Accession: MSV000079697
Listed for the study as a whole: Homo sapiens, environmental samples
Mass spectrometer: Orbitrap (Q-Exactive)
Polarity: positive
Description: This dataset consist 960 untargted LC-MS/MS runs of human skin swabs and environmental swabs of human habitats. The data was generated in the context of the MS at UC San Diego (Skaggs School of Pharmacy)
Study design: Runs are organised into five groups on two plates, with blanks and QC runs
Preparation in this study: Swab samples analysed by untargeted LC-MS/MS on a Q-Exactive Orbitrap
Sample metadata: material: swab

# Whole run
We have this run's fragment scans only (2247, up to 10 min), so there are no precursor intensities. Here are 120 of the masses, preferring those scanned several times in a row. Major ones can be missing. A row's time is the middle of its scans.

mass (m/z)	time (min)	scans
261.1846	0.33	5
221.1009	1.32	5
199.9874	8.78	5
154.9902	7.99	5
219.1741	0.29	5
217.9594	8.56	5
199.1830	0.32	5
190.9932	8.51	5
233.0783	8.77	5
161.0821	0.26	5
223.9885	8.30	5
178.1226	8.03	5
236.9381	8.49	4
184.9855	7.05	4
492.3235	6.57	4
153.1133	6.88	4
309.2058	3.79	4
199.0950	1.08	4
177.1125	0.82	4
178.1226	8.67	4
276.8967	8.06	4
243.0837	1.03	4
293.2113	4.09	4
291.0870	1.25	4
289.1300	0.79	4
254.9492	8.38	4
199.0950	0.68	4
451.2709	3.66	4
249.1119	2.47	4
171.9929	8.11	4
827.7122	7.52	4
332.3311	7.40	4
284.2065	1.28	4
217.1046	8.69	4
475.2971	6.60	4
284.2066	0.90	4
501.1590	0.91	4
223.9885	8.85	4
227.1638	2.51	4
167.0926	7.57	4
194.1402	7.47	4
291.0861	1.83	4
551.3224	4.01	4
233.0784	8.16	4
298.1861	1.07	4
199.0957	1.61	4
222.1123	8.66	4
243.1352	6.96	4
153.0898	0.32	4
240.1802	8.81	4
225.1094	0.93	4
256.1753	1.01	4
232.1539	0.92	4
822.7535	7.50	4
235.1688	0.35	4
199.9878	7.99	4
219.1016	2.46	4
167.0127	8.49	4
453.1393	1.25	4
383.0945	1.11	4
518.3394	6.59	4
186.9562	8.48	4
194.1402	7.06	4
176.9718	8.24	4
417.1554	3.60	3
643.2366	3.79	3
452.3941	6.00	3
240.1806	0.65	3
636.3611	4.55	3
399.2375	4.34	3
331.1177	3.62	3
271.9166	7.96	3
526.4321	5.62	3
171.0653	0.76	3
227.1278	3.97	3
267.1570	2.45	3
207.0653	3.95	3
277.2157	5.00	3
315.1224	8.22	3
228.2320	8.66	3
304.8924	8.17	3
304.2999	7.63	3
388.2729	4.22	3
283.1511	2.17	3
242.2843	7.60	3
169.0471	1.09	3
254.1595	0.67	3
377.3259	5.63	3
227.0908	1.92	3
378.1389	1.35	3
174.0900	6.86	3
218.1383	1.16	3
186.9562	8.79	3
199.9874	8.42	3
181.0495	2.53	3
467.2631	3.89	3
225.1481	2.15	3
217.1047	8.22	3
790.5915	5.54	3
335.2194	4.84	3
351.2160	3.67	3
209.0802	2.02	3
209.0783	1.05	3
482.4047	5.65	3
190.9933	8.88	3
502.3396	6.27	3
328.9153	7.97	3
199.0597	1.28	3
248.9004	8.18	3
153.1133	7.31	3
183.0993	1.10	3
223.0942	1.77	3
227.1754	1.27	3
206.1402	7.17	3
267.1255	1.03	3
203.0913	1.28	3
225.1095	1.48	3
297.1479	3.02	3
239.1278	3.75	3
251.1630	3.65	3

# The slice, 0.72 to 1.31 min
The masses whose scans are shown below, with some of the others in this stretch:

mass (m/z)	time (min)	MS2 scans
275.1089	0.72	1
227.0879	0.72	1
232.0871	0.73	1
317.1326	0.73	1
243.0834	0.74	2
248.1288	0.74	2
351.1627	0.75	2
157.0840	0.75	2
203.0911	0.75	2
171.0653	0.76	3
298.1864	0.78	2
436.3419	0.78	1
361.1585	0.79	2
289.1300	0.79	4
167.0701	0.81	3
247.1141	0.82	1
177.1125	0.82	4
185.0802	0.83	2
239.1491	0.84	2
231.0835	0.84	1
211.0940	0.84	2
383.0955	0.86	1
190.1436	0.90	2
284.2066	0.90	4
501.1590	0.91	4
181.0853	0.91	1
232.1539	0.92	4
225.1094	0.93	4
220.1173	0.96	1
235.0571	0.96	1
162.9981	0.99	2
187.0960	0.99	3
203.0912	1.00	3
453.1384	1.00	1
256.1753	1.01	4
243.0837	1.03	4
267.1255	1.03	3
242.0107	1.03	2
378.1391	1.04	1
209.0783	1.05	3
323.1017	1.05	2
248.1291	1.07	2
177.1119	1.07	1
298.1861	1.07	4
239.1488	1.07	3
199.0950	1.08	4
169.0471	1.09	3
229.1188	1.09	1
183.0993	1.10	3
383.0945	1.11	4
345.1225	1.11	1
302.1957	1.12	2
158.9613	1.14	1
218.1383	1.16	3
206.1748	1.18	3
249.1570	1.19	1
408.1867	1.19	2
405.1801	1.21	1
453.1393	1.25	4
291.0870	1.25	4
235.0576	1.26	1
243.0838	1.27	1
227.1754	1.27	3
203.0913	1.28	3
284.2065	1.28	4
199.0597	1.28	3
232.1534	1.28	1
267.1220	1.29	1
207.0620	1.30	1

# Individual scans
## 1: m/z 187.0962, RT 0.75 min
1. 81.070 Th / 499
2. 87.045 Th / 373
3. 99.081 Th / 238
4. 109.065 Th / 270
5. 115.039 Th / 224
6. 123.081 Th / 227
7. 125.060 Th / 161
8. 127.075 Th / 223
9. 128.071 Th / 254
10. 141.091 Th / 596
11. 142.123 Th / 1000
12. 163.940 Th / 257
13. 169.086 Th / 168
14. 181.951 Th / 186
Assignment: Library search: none. No confident formula. Mass differences fit H2O to 169.086, CH2O2 to 141.091, C2H4O2 to 127.075, CH2O2 + H2O to 123.081. Fragments with one fitting formula: 127.075 C7H11O2+, 125.060 C7H9O2+, 123.081 C8H11O+, 115.039 C5H7O3+, 109.065 C7H9O+, 99.081 C6H11O+, 87.045 C4H7O2+, 81.070 C6H9+.

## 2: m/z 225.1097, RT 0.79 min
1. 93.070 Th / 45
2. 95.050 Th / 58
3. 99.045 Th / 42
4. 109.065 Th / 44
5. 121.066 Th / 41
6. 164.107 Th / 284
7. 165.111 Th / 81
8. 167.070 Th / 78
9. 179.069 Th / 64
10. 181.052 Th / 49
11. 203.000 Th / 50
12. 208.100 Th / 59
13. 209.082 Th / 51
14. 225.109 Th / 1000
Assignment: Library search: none. No confident formula. Mass differences fit C2H6O to 179.069.

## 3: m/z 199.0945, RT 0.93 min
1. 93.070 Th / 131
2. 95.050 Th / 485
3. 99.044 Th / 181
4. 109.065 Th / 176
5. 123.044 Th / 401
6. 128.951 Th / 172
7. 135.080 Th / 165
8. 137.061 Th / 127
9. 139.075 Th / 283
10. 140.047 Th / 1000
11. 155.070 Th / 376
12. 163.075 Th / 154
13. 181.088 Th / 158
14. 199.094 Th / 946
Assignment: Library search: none. No confident formula. Fragments with one fitting formula: 123.044 C7H7O2+.

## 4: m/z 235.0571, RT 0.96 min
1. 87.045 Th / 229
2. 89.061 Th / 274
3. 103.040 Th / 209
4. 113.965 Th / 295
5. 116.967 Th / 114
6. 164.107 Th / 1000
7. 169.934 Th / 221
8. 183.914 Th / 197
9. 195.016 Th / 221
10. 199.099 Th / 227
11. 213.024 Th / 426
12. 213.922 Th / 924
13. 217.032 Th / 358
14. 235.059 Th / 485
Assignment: Best ion formula, uncertain: C10H12NaO5+. A better scan would help confirm this. Some main peaks are unassigned, so the spectrum may be mixed.

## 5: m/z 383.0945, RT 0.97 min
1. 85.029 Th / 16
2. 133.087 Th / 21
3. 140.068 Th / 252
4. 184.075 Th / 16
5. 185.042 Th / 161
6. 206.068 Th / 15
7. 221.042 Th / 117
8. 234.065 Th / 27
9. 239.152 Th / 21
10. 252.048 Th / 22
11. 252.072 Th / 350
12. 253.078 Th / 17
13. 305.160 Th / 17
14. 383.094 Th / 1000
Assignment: Best ion formula, uncertain: C15H20NaO10+.

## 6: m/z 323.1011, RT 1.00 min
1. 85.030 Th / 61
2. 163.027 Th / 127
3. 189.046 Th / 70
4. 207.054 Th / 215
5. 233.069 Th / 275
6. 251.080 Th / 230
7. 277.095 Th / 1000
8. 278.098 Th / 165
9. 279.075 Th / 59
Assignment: Likely metal adduct ion.

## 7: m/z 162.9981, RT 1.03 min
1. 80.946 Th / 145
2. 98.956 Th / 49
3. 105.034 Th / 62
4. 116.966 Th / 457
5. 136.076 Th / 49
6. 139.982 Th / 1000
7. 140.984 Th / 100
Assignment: Likely inorganic or metal-containing ion.

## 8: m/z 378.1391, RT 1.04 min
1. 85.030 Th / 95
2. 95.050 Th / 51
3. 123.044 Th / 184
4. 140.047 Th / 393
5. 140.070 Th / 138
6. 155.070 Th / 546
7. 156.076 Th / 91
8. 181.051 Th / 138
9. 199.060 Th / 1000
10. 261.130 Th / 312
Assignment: Likely Glucosyringic acid, COc1cc(C(=O)O)cc(OC)c1OC1OC(CO)C(O)C(O)C1O or a close isomer (C15H20O10, [M+NH4]+). Likely class: Tannins. A better scan would help confirm this.
Ranked candidates for C15H20O10 [M+NH4]+:
Glucosyringic acid, COc1cc(C(=O)O)cc(OC)c1OC1OC(CO)C(O)C(O)C1O 32%
Benzoic acid + 1O, 2MeO, O-Hex, COc1cc(C(=O)OC2OC(CO)C(O)C(O)C2O)cc(OC)c1O 16%
other 52%
Peak assignments:
m/z 123.044 C7H7O2+
m/z 140.047 C7H8O3+•
m/z 155.070 C8H11O3+
m/z 199.060 C9H11O5+

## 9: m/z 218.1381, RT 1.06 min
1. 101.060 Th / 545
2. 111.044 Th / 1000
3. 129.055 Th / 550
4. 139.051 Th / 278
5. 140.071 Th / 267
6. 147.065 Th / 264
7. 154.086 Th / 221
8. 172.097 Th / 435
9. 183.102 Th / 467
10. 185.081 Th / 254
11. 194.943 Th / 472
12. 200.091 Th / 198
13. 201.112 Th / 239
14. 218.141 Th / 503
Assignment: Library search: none. Tentative formulas, best first: C10H20NO4+, score 0.89. If right, neutral C10H19NO4, [M+H]+. Assuming C10H20NO4+: peaks explained: 201.112 C10H17O4+, 183.102 C10H15O3+, 172.097 C8H14NO3+, 154.086 C8H12NO2+, 147.065 C6H11O4+, 140.071 C7H10NO2+, 129.055 C6H9O3+, 111.044 C6H7O2+, 101.060 C5H9O2+. Mass differences fit NH3 to 201.112, H2O + NH3 to 183.102, C2H6O to 172.097.

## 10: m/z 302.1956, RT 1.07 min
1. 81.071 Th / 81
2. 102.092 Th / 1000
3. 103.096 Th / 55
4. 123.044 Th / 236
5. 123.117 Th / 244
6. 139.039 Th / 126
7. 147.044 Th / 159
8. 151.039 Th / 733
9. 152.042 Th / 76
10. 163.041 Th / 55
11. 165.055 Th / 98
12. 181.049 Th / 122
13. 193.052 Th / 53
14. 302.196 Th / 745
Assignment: Tentatively CC1(C)CC(OC(=O)CCC(=O)O)CC(C)(C)N1CCO (C15H27NO5, [M+H]+).
Ranked candidates for C15H27NO5 [M+H]+:
CC1(C)CC(OC(=O)CCC(=O)O)CC(C)(C)N1CCO 70%
other 30%
Peak assignments:
m/z 102.092 C5H12NO+
m/z 123.044 C7H7O2+
m/z 123.117 C9H15+
m/z 139.039 C7H7O3+
m/z 147.044 C9H7O2+
m/z 151.039 C8H7O3+
m/z 165.055 C9H9O3+
m/z 302.196 C15H28NO5+ (precursor)

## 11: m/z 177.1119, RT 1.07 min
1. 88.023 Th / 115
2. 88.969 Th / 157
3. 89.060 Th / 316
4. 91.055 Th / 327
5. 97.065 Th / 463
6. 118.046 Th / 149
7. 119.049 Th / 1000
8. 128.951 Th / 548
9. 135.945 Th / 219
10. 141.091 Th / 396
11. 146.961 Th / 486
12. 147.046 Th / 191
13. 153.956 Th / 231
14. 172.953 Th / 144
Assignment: Ion C8H17O4+, likely [M+H]+ of C8H16O4; structure open. Some main peaks are unassigned, so the spectrum may be mixed.

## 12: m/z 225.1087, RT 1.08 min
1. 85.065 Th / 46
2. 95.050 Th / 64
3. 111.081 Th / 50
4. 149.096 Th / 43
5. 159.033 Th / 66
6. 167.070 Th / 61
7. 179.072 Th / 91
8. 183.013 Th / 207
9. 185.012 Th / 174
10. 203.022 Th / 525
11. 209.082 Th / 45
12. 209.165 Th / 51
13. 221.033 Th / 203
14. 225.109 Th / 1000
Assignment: Ion C10H18NaO4+, likely [M+Na]+ of C10H18O4; structure open.

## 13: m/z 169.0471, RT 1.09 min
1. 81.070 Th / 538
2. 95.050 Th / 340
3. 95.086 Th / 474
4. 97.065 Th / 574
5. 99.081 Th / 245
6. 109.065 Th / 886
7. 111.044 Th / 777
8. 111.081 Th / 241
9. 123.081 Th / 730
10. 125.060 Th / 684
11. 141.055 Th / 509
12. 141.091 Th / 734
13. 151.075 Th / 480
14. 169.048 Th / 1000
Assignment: Best ion formula, uncertain: C6H10NaO4+. A better scan would help confirm this.

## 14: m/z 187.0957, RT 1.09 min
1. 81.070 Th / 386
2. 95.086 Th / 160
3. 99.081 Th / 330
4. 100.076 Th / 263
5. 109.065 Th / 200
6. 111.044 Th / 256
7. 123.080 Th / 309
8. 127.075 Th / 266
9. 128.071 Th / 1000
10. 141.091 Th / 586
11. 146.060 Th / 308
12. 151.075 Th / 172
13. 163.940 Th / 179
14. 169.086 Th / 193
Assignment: Best ion formula, uncertain: C9H15O4+.
Peak assignments:
m/z 81.070 C6H9+
m/z 95.086 C7H11+ (loss of C2H4O4)
m/z 99.081 C6H11O+ (loss of C3H4O3)
m/z 109.065 C7H9O+ (loss of C2H6O3)
m/z 111.044 C6H7O2+ (loss of C3H8O2)
m/z 123.080 C8H11O+ (loss of CH2O2 + H2O)
m/z 127.075 C7H11O2+ (loss of C2H4O2)
m/z 141.091 C8H13O2+ (loss of CH2O2)
m/z 151.075 C9H11O2+ (loss of 2 H2O)
m/z 169.086 C9H13O3+ (loss of H2O)

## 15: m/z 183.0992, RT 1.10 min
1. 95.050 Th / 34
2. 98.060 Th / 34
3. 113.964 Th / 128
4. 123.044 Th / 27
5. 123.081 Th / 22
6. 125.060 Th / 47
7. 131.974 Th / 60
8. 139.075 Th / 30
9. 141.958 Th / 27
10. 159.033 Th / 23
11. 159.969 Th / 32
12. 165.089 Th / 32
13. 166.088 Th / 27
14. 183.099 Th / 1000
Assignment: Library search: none. No confident formula. Mass differences fit H2O to 165.089. Fragments with one fitting formula: 123.044 C7H7O2+.

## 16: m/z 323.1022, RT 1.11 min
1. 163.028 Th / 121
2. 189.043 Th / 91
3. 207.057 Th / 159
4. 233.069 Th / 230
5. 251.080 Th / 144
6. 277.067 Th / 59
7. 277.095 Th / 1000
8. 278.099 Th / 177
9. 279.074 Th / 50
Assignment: Likely metal adduct ion.

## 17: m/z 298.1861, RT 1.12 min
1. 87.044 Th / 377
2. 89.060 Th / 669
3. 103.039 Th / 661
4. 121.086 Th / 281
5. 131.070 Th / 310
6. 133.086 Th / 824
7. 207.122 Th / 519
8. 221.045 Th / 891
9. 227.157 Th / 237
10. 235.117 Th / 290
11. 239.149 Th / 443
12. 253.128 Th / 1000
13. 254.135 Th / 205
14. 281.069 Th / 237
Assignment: Ion C12H28NO7+, likely [M+NH4]+ of C12H24O7; structure open. A better scan would help confirm this.
Ranked candidates for C12H24O7 [M+NH4]+:
CCOC(=O)COCCOCCOCCOCCO 43%
other 57%
Peak assignments:
m/z 87.044 C4H7O2+
m/z 89.060 C4H9O2+
m/z 103.039 C4H7O3+
m/z 121.086 C5H13O3+
m/z 131.070 C6H11O3+
m/z 207.122 C9H19O5+ (loss of C3H9NO2)
m/z 235.117 C10H19O6+
m/z 239.149 C10H23O6+ (loss of C2H5NO)
m/z 253.128 C10H21O7+ (loss of C2H7N)

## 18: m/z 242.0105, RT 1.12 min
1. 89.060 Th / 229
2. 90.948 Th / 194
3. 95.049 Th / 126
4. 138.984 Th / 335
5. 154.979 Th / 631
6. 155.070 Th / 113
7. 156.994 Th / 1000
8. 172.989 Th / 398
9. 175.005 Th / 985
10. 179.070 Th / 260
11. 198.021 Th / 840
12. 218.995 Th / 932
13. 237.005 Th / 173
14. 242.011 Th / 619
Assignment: Likely iron adduct ion: FeC8H12NO4+.

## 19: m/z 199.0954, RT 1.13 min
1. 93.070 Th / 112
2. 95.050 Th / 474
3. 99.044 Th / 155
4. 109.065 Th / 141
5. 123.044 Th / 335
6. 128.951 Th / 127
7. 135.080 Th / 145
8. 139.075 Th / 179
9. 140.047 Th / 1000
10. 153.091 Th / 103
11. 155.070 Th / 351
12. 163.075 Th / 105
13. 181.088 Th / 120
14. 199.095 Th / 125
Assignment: Best ion formula, uncertain: C10H15O4+. A better scan would help confirm this.
Peak assignments:
m/z 93.070 C7H9+
m/z 95.050 C6H7O+
m/z 99.044 C5H7O2+
m/z 109.065 C7H9O+ (loss of C3H6O3)
m/z 123.044 C7H7O2+ (loss of C3H8O2)
m/z 135.080 C9H11O+ (loss of CH2O2 + H2O)
m/z 139.075 C8H11O2+ (loss of C2H4O2)
m/z 140.047 C7H8O3+•
m/z 153.091 C9H13O2+ (loss of CH2O2)
m/z 155.070 C8H11O3+ (loss of C2H4O)
m/z 163.075 C10H11O2+ (loss of 2 H2O)
m/z 199.095 C10H15O4+ (precursor)

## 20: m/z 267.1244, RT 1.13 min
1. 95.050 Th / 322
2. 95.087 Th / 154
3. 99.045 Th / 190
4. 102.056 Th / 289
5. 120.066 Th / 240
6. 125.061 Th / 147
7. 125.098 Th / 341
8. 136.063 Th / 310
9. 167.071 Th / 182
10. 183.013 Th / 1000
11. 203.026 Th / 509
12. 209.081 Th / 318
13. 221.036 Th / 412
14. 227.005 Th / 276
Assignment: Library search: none. No confident formula. Fragments with one fitting formula: 167.071 C9H11O3+, 120.066 C4H10NO3+, 99.045 C5H7O2+.

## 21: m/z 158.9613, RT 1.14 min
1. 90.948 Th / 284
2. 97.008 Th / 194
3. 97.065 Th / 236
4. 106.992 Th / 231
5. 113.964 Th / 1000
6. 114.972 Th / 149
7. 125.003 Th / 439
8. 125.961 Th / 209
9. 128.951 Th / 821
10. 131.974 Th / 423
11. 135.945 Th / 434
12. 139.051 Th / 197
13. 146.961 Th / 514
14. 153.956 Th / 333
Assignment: Likely salt cluster ion.

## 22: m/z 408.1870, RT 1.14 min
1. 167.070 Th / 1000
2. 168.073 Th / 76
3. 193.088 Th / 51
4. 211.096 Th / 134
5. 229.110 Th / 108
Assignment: Tentatively COc1cc(CC(O)CO)cc(OC)c1OC1OC(CO)C(O)C(O)C1O or a related isomer (C17H26O10, [M+NH4]+).
Peak assignments:
m/z 167.070 C9H11O3+
m/z 211.096 C11H15O4+
m/z 229.110 C14H15NO2+•

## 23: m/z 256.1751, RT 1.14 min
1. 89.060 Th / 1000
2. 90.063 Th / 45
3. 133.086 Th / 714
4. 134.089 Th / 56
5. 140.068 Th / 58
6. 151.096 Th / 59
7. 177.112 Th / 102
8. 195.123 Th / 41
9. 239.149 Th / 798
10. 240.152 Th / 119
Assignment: C10H22O6, seen as [M+NH4]+; assigned to pentaethylene glycol, OCCOCCOCCOCCOCCO.
Ranked candidates for C10H22O6 [M+NH4]+:
pentaethylene glycol, OCCOCCOCCOCCOCCO 91%
other 9%
Peak assignments:
m/z 89.060 C4H9O2+ (*CCOCCO)
m/z 151.096 C6H15O4+ (*OCCOCCOCCO)
m/z 177.112 C8H17O4+ (*CCOCCOCCOCCO)
m/z 195.123 C8H19O5+ (*OCCOCCOCCOCCO)
m/z 239.149 C10H23O6+ (loss of NH3)

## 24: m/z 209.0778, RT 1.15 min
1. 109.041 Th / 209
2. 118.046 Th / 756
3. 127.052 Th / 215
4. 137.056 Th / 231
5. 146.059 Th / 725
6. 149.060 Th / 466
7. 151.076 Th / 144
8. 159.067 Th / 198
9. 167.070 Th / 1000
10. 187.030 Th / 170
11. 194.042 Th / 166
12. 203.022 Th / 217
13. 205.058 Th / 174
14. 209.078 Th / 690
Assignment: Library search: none. No confident formula.

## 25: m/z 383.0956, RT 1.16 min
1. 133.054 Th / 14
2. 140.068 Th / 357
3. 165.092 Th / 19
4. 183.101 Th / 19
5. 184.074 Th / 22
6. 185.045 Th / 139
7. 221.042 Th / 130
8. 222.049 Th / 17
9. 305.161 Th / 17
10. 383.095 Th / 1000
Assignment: Elutes with scan 8, and the two masses fit one molecule, C15H20O10, as [M+NH4]+ there and [M+Na]+ here. So this ion is probably C15H20NaO10+.

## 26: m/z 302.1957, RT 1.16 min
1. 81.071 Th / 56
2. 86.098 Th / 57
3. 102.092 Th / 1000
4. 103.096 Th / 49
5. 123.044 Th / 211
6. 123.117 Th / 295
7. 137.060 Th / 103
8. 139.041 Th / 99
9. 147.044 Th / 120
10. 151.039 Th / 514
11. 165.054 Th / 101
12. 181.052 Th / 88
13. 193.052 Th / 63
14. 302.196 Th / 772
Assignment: Likely CC1(C)CC(OC(=O)CCC(=O)O)CC(C)(C)N1CCO (C15H27NO5, [M+H]+).
Ranked candidates for C15H27NO5 [M+H]+:
CC1(C)CC(OC(=O)CCC(=O)O)CC(C)(C)N1CCO 70%
other 30%
Peak assignments:
m/z 102.092 C5H12NO+
m/z 123.044 C7H7O2+
m/z 123.117 C9H15+
m/z 137.060 C8H9O2+
m/z 147.044 C9H7O2+
m/z 151.039 C8H7O3+
m/z 165.054 C9H9O3+
m/z 302.196 C15H28NO5+ (precursor)

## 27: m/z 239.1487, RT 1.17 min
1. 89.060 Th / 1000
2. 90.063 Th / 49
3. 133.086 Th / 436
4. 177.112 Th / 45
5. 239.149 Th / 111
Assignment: Elutes with scan 23, and the two masses fit one molecule, C10H22O6, as [M+NH4]+ there and [M+H]+ here. The ion is then C10H23O6+.
Peak assignments:
m/z 89.060 C4H9O2+
m/z 177.112 C8H17O4+ (loss of C2H6O2)
m/z 239.149 C10H23O6+ (precursor)

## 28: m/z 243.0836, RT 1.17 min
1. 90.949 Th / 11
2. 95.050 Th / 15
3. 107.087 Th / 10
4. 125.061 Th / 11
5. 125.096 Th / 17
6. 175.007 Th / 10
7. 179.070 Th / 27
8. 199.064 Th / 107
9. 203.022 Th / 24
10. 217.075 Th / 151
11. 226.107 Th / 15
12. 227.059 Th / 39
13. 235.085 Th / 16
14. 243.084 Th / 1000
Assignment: The ion is C9H16NaO6+. Another ion of the same compound would help confirm this.

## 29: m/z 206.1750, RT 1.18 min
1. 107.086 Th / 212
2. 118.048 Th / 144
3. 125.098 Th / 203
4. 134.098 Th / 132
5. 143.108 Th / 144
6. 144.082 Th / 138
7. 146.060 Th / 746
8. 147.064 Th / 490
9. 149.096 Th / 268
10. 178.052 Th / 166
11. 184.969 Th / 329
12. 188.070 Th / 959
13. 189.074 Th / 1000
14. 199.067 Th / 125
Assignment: Best ion formula, uncertain: C10H24NO3+. A better scan would help confirm this. Some main peaks are unassigned, so the spectrum may be mixed.

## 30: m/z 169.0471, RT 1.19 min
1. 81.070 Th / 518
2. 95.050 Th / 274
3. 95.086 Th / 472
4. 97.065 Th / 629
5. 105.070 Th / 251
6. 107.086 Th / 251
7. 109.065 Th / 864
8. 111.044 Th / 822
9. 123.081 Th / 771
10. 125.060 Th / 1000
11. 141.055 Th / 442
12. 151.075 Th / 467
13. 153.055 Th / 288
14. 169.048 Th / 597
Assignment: Best ion formula, uncertain: C6H10NaO4+. A better scan would help confirm this. Some main peaks are unassigned, so the spectrum may be mixed.

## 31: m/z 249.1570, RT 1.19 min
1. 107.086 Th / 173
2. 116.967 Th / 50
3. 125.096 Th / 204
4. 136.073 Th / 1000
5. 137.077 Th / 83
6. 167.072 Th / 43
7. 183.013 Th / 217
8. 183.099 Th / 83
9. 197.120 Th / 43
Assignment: Best ion formula, uncertain: C12H22N2NaO2+.
Peak assignments:
m/z 107.086 C8H11+
m/z 136.073 C6H11NNaO+

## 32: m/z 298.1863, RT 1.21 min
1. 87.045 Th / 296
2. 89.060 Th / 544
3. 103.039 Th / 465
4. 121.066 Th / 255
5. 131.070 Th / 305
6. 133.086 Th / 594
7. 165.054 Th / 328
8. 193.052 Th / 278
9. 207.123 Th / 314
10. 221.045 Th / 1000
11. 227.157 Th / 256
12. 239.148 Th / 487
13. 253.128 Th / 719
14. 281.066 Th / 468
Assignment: Ion C12H28NO7+, likely [M+NH4]+ of C12H24O7; structure open. A better scan would help confirm this.
Ranked candidates for C12H24O7 [M+NH4]+:
CCOC(=O)COCCOCCOCCOCCO 43%
other 57%
Peak assignments:
m/z 87.045 C4H7O2+
m/z 89.060 C4H9O2+
m/z 103.039 C4H7O3+
m/z 131.070 C6H11O3+
m/z 207.123 C9H19O5+ (loss of C3H9NO2)
m/z 239.148 C10H23O6+ (loss of C2H5NO)
m/z 253.128 C10H21O7+ (loss of C2H7N)

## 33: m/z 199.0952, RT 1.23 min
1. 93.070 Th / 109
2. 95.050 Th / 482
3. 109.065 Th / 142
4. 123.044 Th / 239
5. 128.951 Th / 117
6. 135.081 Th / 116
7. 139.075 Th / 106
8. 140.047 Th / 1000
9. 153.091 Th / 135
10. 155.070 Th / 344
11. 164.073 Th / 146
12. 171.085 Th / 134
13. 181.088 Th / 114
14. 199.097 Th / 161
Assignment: Ion C10H15O4+, likely [M+H]+ of C10H14O4; structure open. A better scan would help confirm this.
Peak assignments:
m/z 93.070 C7H9+
m/z 95.050 C6H7O+
m/z 109.065 C7H9O+ (loss of C3H6O3)
m/z 123.044 C7H7O2+ (loss of C3H8O2)
m/z 135.081 C9H11O+ (loss of CH2O2 + H2O)
m/z 139.075 C8H11O2+ (loss of C2H4O2)
m/z 140.047 C7H8O3+•
m/z 153.091 C9H13O2+ (loss of CH2O2)
m/z 155.070 C8H11O3+ (loss of C2H4O)
m/z 199.097 C10H15O4+ (precursor)

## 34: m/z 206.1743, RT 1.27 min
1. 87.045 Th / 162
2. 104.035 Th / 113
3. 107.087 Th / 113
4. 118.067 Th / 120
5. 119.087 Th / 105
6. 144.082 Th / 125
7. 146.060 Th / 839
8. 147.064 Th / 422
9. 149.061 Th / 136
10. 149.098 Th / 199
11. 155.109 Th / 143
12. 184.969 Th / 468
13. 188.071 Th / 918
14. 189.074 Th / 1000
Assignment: Best ion formula, uncertain: C10H24NO3+. Some main peaks are unassigned, so the spectrum may be mixed.

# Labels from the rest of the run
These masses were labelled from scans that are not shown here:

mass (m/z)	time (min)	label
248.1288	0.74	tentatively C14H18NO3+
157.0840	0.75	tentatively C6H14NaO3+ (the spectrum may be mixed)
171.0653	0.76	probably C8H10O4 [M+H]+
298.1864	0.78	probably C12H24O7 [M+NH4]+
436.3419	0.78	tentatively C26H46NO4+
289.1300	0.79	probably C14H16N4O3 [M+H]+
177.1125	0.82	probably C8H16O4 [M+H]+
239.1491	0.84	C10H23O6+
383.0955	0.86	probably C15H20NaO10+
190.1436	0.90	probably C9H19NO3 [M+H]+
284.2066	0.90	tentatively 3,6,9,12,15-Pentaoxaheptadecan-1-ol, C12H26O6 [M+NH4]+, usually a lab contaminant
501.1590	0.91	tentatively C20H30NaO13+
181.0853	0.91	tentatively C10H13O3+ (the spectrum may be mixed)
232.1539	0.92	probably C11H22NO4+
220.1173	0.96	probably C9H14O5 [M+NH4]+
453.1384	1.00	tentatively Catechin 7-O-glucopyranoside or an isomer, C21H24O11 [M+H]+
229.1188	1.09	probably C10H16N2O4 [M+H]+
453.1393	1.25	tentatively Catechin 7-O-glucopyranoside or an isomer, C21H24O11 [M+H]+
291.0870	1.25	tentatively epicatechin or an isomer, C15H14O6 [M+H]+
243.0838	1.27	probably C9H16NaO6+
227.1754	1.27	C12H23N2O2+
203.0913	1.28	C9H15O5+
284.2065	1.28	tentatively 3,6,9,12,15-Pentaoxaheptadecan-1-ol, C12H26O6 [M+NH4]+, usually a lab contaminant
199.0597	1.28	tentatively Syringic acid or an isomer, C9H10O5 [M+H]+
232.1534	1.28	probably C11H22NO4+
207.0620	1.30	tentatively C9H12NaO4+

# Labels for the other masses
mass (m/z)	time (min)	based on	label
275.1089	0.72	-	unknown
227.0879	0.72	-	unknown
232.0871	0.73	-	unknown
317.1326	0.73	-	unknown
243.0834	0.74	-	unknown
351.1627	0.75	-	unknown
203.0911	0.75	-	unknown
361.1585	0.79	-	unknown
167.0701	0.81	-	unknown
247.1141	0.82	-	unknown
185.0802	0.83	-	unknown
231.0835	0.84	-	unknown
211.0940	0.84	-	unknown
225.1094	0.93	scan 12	probably C10H18O4 [M+Na]+
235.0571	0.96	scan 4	tentatively C10H12NaO5+ (the spectrum may be mixed)
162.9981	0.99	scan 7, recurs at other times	probably an inorganic or metal-containing ion (perhaps background, or a peak's tail)
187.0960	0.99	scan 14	tentatively C9H15O4+
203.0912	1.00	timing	probably [M+H]+ of the molecule that gives 220.1173 (C9H14O5)
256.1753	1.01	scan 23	pentaethylene glycol, C10H22O6 [M+NH4]+, usually a lab contaminant
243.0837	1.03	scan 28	probably C9H16NaO6+
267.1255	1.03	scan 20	unknown
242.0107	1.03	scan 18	probably an iron adduct ion
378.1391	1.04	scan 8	likely Glucosyringic acid or an isomer, C15H20O10 [M+NH4]+
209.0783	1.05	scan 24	unknown
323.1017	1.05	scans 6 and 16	probably a metal adduct ion
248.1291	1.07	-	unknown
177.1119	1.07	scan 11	probably C8H16O4 [M+H]+ (the spectrum may be mixed)
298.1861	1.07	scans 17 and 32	probably C12H24O7 [M+NH4]+
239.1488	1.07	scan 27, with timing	probably [M+H]+ of the molecule that gives 256.1753 (pentaethylene glycol), usually a lab contaminant
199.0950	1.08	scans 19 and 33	probably C10H14O4 [M+H]+
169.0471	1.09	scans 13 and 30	tentatively C6H10NaO4+
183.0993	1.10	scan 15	unknown
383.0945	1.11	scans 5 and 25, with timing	probably [M+Na]+ of the molecule that gives 378.1391 (likely Glucosyringic acid or an isomer)
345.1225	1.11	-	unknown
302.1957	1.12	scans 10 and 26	likely CC1(C)CC(OC(=O)CCC(=O)O)CC(C)(C)N1CCO, C15H27NO5 [M+H]+, usually a lab contaminant
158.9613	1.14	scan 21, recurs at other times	probably a salt cluster ion (perhaps background, or a peak's tail)
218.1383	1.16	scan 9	unknown
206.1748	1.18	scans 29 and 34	tentatively C10H24NO3+ (the spectrum may be mixed)
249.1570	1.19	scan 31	tentatively C12H22N2NaO2+
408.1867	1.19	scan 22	tentatively COc1cc(CC(O)CO)cc(OC)c1OC1OC(CO)C(O)C(O)C1O or an isomer, C17H26O10 [M+NH4]+
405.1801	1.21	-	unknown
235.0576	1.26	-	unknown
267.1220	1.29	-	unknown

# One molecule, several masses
- At 0.96 min, 2 masses probably come from one molecule, C9H14O5: 220.1173 [M+NH4]+ and 203.0912 [M+H]+.
- At 1.01 min, 2 masses probably come from one molecule, pentaethylene glycol (C10H22O6), usually a lab contaminant: 256.1753 [M+NH4]+ and 239.1488 [M+H]+.
- At 1.04 min, 2 masses probably come from one molecule, likely Glucosyringic acid or an isomer (C15H20O10): 378.1391 [M+NH4]+ and 383.0945 [M+Na]+.